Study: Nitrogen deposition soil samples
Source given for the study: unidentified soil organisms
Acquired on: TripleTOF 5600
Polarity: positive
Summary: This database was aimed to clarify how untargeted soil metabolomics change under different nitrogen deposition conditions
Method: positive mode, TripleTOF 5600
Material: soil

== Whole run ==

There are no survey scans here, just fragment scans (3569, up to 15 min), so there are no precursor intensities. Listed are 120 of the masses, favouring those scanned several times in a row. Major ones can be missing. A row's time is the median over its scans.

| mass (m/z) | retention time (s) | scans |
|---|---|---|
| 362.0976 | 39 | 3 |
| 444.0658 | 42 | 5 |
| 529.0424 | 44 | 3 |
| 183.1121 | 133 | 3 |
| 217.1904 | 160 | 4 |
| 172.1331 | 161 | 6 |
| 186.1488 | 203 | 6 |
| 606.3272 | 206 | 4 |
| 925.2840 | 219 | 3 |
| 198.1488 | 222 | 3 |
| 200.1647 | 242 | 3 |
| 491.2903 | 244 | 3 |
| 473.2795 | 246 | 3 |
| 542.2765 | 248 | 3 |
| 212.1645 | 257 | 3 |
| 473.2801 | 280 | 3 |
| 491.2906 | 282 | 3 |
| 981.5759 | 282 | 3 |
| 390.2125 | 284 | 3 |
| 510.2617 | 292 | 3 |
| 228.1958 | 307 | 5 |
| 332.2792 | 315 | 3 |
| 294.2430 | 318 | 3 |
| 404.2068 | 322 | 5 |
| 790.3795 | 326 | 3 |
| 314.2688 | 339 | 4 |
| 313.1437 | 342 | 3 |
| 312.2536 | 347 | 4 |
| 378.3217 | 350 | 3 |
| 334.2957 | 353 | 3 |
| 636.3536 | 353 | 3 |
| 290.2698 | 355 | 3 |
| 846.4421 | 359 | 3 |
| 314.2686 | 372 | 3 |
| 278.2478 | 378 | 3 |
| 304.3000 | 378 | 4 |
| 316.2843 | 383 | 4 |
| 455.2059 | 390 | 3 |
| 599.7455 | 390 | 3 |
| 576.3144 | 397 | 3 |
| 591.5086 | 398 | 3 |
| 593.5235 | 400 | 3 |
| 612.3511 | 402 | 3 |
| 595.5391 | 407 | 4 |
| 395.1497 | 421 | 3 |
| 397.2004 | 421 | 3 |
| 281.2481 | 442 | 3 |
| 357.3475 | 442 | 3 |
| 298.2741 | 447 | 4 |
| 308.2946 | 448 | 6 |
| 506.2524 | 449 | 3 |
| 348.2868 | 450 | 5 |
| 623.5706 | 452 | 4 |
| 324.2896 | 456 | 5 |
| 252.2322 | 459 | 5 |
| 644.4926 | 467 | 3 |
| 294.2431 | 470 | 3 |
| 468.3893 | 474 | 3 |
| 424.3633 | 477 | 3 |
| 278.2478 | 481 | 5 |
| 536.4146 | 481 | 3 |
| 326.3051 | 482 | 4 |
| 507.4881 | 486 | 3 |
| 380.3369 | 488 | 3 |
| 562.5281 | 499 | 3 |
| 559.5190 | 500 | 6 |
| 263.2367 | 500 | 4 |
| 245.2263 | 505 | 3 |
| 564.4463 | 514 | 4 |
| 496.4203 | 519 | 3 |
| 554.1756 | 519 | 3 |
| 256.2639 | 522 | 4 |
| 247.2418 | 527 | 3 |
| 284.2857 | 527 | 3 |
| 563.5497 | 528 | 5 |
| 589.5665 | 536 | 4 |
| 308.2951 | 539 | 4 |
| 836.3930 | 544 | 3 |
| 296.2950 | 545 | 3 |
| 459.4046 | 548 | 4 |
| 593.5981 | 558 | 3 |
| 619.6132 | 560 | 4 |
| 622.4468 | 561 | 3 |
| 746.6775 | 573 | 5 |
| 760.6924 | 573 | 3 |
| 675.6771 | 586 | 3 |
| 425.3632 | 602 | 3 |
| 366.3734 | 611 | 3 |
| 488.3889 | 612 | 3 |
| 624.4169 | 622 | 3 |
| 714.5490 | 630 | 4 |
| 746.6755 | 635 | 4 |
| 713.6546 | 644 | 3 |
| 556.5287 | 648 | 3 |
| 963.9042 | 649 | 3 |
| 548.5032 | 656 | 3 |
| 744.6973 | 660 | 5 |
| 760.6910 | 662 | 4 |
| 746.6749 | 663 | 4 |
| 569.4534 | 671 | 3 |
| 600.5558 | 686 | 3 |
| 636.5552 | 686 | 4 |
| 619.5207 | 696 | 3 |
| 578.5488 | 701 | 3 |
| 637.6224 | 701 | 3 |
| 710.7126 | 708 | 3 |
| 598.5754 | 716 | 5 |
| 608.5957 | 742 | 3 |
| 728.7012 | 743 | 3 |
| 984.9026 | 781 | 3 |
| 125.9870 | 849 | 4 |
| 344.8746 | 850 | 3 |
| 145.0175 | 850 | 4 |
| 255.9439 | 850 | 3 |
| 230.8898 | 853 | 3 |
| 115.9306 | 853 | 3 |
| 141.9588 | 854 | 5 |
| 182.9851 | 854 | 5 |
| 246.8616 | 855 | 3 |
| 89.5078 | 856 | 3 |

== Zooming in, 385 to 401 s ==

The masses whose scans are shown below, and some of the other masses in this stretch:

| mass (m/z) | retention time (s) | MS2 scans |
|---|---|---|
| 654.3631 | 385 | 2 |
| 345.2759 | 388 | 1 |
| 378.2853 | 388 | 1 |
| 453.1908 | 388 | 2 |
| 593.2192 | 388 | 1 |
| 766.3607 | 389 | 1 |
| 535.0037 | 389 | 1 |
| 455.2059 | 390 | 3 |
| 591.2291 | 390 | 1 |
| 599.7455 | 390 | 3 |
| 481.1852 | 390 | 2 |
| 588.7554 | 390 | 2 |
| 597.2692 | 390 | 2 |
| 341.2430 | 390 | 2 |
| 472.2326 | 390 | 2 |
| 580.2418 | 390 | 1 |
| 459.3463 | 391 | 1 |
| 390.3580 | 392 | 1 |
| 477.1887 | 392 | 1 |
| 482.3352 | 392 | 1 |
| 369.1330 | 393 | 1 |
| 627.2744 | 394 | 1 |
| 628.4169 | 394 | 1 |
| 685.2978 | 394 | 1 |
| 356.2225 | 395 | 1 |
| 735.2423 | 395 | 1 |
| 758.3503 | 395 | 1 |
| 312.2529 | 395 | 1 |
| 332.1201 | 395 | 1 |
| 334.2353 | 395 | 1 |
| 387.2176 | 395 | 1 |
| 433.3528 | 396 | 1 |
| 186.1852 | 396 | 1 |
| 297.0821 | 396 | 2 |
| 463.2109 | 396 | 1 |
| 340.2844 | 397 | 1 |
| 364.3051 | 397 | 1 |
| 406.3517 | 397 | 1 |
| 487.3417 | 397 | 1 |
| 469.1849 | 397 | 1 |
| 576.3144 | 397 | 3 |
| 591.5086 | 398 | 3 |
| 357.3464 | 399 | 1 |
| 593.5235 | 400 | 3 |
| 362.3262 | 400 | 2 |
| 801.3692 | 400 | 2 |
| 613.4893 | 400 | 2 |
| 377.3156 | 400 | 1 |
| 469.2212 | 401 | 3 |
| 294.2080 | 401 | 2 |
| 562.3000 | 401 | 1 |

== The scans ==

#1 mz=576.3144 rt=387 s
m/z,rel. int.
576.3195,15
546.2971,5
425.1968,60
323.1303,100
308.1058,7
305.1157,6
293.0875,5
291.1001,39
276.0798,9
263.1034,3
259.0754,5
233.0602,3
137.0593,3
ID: Best ion formula, uncertain: C31H46NO9+. Estimated probability 0.52.
Fragment ions:
- 259.0754 C18H11O2+
- 291.1001 C19H15O3+
- 293.0875 C11H17O9+
- 305.1157 C20H17O3+
- 308.1058 C22H14NO+
- 323.1303 C13H23O9+
- 576.3195 C31H46NO9+ (precursor)

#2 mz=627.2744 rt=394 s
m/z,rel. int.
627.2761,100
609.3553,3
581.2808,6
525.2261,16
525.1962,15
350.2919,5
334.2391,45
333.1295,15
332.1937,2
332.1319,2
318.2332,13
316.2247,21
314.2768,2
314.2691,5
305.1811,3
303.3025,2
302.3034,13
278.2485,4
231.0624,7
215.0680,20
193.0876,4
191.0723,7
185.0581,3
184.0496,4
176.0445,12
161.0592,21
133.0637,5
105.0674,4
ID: Likely formula C32H44O11 ([M+Na]+, ion C32H44NaO11+). Another ion of the same compound would help confirm this. Estimated probability 0.89.
Fragment ions:
- 161.0592 C10H9O2+
- 193.0876 C11H13O3+
- 627.2761 C32H44NaO11+ (precursor)

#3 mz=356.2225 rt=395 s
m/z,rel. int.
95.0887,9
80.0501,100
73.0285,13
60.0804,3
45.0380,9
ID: Best ion formula, uncertain: C22H30NO3+. Estimated probability 0.60.
Candidates for C22H30NO3 [M]+, with the chance of each:
- 8-pyridin-1-ium-1-yloctyl (2R)-2-hydroxy-2-phenylpropanoate, CC(O)(C(=O)OCCCCCCCC[n+]1ccccc1)c1ccccc1: 0.10
- none of these: 0.90
Fragment ions:
- 73.0285 C3H5O2+
- 80.0501 C5H6N+

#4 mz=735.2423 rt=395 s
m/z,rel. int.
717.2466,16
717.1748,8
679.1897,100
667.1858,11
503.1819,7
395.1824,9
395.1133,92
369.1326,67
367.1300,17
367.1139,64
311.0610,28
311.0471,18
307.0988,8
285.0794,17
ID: Formula candidates: C42H39O12+, score 0.12. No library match.

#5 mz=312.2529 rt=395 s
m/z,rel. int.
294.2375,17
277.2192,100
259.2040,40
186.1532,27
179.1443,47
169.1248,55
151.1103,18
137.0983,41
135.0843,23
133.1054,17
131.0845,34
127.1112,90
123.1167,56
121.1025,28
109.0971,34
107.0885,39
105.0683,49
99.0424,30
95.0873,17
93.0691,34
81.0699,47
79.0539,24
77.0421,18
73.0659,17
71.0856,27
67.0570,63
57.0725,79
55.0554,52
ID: Composition C18H34NO3+; not identified further. Estimated probability 1.00.
Fragment ions:
- 55.0554 C4H7+
- 71.0856 C5H11+
- 73.0659 C4H9O+
- 79.0539 C6H7+
- 81.0699 C6H9+
- 93.0691 C7H9+
- 99.0424 C5H7O2+
- 105.0683 C8H9+
- 121.1025 C9H13+
- 123.1167 C9H15+
- 127.1112 C8H15O+
- 131.0845 C10H11+
- 151.1103 C10H15O+
- 179.1443 C12H19O+
- 259.2040 C18H27O+

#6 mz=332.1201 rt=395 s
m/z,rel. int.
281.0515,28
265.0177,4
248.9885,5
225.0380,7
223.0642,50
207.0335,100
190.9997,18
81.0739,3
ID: Reads as siloxane background ion. Estimated probability 0.95.

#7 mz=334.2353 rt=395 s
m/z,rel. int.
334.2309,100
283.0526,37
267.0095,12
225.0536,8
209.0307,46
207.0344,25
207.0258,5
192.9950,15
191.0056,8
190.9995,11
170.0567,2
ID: Composition C18H33NNaO3+; not identified further. Another ion of the same compound would help confirm this. Much of the strong signal is not assigned to this ion.

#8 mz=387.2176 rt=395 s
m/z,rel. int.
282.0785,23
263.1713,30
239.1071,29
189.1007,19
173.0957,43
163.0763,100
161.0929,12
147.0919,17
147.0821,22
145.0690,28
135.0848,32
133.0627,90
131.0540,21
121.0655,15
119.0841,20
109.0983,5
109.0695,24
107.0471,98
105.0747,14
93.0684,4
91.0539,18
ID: Best ion formula, uncertain: C23H31O5+. A better scan would help confirm this. Much of the strong signal is not assigned to this ion.

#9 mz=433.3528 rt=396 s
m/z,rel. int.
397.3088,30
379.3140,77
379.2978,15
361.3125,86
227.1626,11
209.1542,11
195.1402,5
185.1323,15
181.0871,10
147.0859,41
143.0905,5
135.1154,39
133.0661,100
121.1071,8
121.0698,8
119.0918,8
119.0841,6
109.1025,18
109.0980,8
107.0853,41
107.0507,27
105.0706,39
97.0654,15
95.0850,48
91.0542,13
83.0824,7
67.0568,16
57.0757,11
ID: Best ion formula, uncertain: C24H49O6+. Estimated probability 0.57.
Candidates for C24H48O6 [M+H]+, with the chance of each:
- Tetrasclerol F, CCCCCCCCCC(O)C(O)CCC(O)C(O)CCCCCCCCC(=O)O: 0.32
- [1,2,2,3,3-pentakis(hydroxymethyl)cyclooctadecyl]methanol, OCC1(CO)CCCCCCCCCCCCCCCC(CO)(CO)C1(CO)CO: 0.05
- none of these: 0.63
Fragment ions:
- 91.0542 C7H7+
- 95.0850 C7H11+
- 97.0654 C6H9O+
- 105.0706 C8H9+
- 107.0507 C7H7O+
- 107.0853 C8H11+
- 109.1025 C8H13+
- 119.0841 C9H11+
- 133.0661 C9H9O+
- 135.1154 C10H15+
- 181.0871 C10H13O3+
- 185.1323 C14H17+
- 209.1542 C13H21O2+
- 227.1626 C13H23O3+
- 361.3125 C24H41O2+

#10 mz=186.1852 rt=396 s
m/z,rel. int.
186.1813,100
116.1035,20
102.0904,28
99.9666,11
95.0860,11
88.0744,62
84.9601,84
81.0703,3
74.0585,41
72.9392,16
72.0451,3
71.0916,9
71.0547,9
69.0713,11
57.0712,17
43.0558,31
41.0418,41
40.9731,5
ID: Fragments with one fitting formula: 88.0744 C4H10NO+, 74.0585 C3H8NO+, 69.0713 C5H9+, 57.0712 C4H9+, 43.0558 C3H7+. No formula scored well. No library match.

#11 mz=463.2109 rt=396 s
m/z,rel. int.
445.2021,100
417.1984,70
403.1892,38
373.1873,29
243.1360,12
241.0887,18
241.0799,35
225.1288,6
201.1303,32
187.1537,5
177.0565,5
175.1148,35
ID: Mass differences fit H2O to 445.2021, C2H4O2 to 403.1892. Formula candidates: C23H29F2N4O4+, score 0.09. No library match.

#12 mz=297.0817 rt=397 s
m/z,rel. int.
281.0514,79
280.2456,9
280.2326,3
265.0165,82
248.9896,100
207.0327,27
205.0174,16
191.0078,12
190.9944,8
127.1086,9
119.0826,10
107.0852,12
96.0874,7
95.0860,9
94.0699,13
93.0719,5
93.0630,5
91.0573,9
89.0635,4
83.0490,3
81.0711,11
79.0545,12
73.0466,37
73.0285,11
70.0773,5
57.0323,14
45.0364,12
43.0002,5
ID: Reads as siloxane background ion. Estimated probability 0.95.

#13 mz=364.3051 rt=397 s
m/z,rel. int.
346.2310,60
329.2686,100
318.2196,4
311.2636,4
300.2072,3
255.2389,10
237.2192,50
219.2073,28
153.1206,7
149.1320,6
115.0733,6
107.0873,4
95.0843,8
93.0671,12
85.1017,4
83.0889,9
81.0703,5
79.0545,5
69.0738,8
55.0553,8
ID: A weak lead: MG 16:0;O, C19H38O5, [M+NH4]+. Estimated probability 0.62.
Fragment ions:
- 55.0553 C4H7+
- 79.0545 C6H7+
- 81.0703 C6H9+
- 95.0843 C7H11+
- 149.1320 C11H17+
- 237.2192 C16H29O+
- 329.2686 C19H37O4+

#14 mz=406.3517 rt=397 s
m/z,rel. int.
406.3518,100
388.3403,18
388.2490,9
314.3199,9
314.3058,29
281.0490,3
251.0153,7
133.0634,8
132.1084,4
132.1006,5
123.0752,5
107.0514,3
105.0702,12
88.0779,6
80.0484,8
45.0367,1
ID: Mass differences fit H2O to 388.3403. Formula candidates: C22H48NO5+, score 0.92. Top candidate: [M+H]+ of C22H47NO5. Assuming C22H48NO5+: assigned ions: 388.3403 C22H46NO4+, 314.3058 C19H40NO2+, 133.0634 C9H9O+, 132.1006 C6H14NO2+, 105.0702 C8H9+, 80.0484 C5H6N+. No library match.

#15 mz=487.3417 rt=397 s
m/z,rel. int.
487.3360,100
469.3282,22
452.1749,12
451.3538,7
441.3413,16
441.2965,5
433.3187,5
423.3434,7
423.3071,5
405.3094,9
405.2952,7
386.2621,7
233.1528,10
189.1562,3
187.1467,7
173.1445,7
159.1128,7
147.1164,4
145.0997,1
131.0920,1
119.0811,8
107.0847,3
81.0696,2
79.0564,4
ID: Best ion formula, uncertain: C30H47O5+.

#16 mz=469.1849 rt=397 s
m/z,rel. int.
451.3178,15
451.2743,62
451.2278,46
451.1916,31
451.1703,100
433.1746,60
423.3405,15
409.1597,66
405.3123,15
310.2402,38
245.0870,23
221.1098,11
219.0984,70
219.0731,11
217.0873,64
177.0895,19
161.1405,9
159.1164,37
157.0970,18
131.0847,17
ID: Mass differences fit H2O to 451.1703, C2H4O2 to 409.1597. Fragments with one fitting formula: 161.1405 C6H17N4O+. No formula scored well. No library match.

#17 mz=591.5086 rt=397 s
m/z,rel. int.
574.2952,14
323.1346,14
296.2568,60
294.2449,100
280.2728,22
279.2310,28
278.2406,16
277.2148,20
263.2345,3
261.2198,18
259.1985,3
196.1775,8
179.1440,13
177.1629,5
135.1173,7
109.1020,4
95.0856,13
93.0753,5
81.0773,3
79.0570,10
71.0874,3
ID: Best ion formula, uncertain: C36H67N2O4+. Another ion of the same compound would help confirm this. Estimated probability 0.51.
Fragment ions:
- 95.0856 C7H11+
- 135.1173 C10H15+
- 177.1629 C13H21+
- 179.1440 C12H19O+
- 261.2198 C18H29O+
- 279.2310 C18H31O2+
- 294.2449 C18H32NO2+
- 296.2568 C18H34NO2+

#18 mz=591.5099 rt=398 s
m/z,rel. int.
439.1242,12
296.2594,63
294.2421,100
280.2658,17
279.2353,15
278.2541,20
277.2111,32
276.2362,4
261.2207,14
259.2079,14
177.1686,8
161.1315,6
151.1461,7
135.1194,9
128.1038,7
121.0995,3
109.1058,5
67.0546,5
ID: Best ion formula, uncertain: C36H67N2O4+. Another ion of the same compound would help confirm this. Estimated probability 0.83.
Fragment ions:
- 67.0546 C5H7+
- 161.1315 C12H17+
- 259.2079 C18H27O+
- 261.2207 C18H29O+
- 277.2111 C13H29N2O4+
- 280.2658 C18H34NO+
- 294.2421 C18H32NO2+
- 296.2594 C18H34NO2+

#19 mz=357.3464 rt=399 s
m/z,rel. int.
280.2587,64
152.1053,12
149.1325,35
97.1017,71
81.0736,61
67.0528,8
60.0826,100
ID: Best ion formula, uncertain: C21H45N2O2+. A better scan would help confirm this.

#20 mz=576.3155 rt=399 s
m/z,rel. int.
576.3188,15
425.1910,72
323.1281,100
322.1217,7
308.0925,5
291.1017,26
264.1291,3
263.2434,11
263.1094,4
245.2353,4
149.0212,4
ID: Best ion formula, uncertain: C31H46NO9+. Much of the strong signal is not assigned to this ion.

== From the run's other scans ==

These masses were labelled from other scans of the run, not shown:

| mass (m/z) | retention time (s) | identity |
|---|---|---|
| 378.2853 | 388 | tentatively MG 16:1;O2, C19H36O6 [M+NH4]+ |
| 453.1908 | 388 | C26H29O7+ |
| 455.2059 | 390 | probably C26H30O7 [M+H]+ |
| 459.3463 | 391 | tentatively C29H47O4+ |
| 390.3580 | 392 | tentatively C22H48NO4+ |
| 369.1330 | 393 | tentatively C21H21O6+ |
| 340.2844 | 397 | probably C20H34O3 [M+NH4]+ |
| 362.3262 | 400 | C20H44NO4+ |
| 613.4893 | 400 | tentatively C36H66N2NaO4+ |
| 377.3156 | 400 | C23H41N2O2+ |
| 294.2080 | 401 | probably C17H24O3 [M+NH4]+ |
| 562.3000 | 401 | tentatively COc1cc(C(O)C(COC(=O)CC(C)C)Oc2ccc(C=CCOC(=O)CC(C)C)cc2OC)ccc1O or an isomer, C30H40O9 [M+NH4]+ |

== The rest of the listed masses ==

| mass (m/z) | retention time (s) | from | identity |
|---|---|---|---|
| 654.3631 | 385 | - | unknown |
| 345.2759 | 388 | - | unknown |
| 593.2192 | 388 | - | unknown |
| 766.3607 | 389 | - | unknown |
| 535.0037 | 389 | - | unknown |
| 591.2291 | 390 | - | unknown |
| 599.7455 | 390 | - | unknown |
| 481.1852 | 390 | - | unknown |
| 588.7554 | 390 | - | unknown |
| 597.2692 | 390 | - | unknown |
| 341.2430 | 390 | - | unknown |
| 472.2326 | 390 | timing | probably [M+NH4]+ of the molecule that gives 455.2059 (C26H30O7) |
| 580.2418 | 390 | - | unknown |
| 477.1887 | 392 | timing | probably [M+Na]+ of the molecule that gives 455.2059 (C26H30O7) |
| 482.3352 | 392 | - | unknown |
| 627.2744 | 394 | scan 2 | probably C32H44O11 [M+Na]+ |
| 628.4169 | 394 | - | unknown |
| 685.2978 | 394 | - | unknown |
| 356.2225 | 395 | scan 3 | tentatively C22H30NO3+ |
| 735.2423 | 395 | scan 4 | unknown |
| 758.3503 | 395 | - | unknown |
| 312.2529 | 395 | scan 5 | C18H34NO3+ |
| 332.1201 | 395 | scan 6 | probably a siloxane background ion |
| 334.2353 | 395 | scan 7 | probably C18H33NNaO3+ (the spectrum may be mixed) |
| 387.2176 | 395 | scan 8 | tentatively C23H31O5+ (the spectrum may be mixed) |
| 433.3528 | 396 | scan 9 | tentatively C24H49O6+ |
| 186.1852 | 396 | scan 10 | unknown |
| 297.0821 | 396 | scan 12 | probably a siloxane background ion |
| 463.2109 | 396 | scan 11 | unknown |
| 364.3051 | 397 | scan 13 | tentatively MG 16:0;O, C19H38O5 [M+NH4]+ |
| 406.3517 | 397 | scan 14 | unknown |
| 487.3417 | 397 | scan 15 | tentatively C30H47O5+ |
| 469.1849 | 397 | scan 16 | unknown |
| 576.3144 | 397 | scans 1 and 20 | tentatively C31H46NO9+ |
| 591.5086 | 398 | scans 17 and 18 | tentatively C36H67N2O4+ |
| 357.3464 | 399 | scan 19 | tentatively C21H45N2O2+ |
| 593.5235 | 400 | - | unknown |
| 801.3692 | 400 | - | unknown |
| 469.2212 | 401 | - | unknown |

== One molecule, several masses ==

- At 390 s, 3 masses probably come from one molecule, C26H30O7: 455.2059 [M+H]+, 477.1887 [M+Na]+ and 472.2326 [M+NH4]+.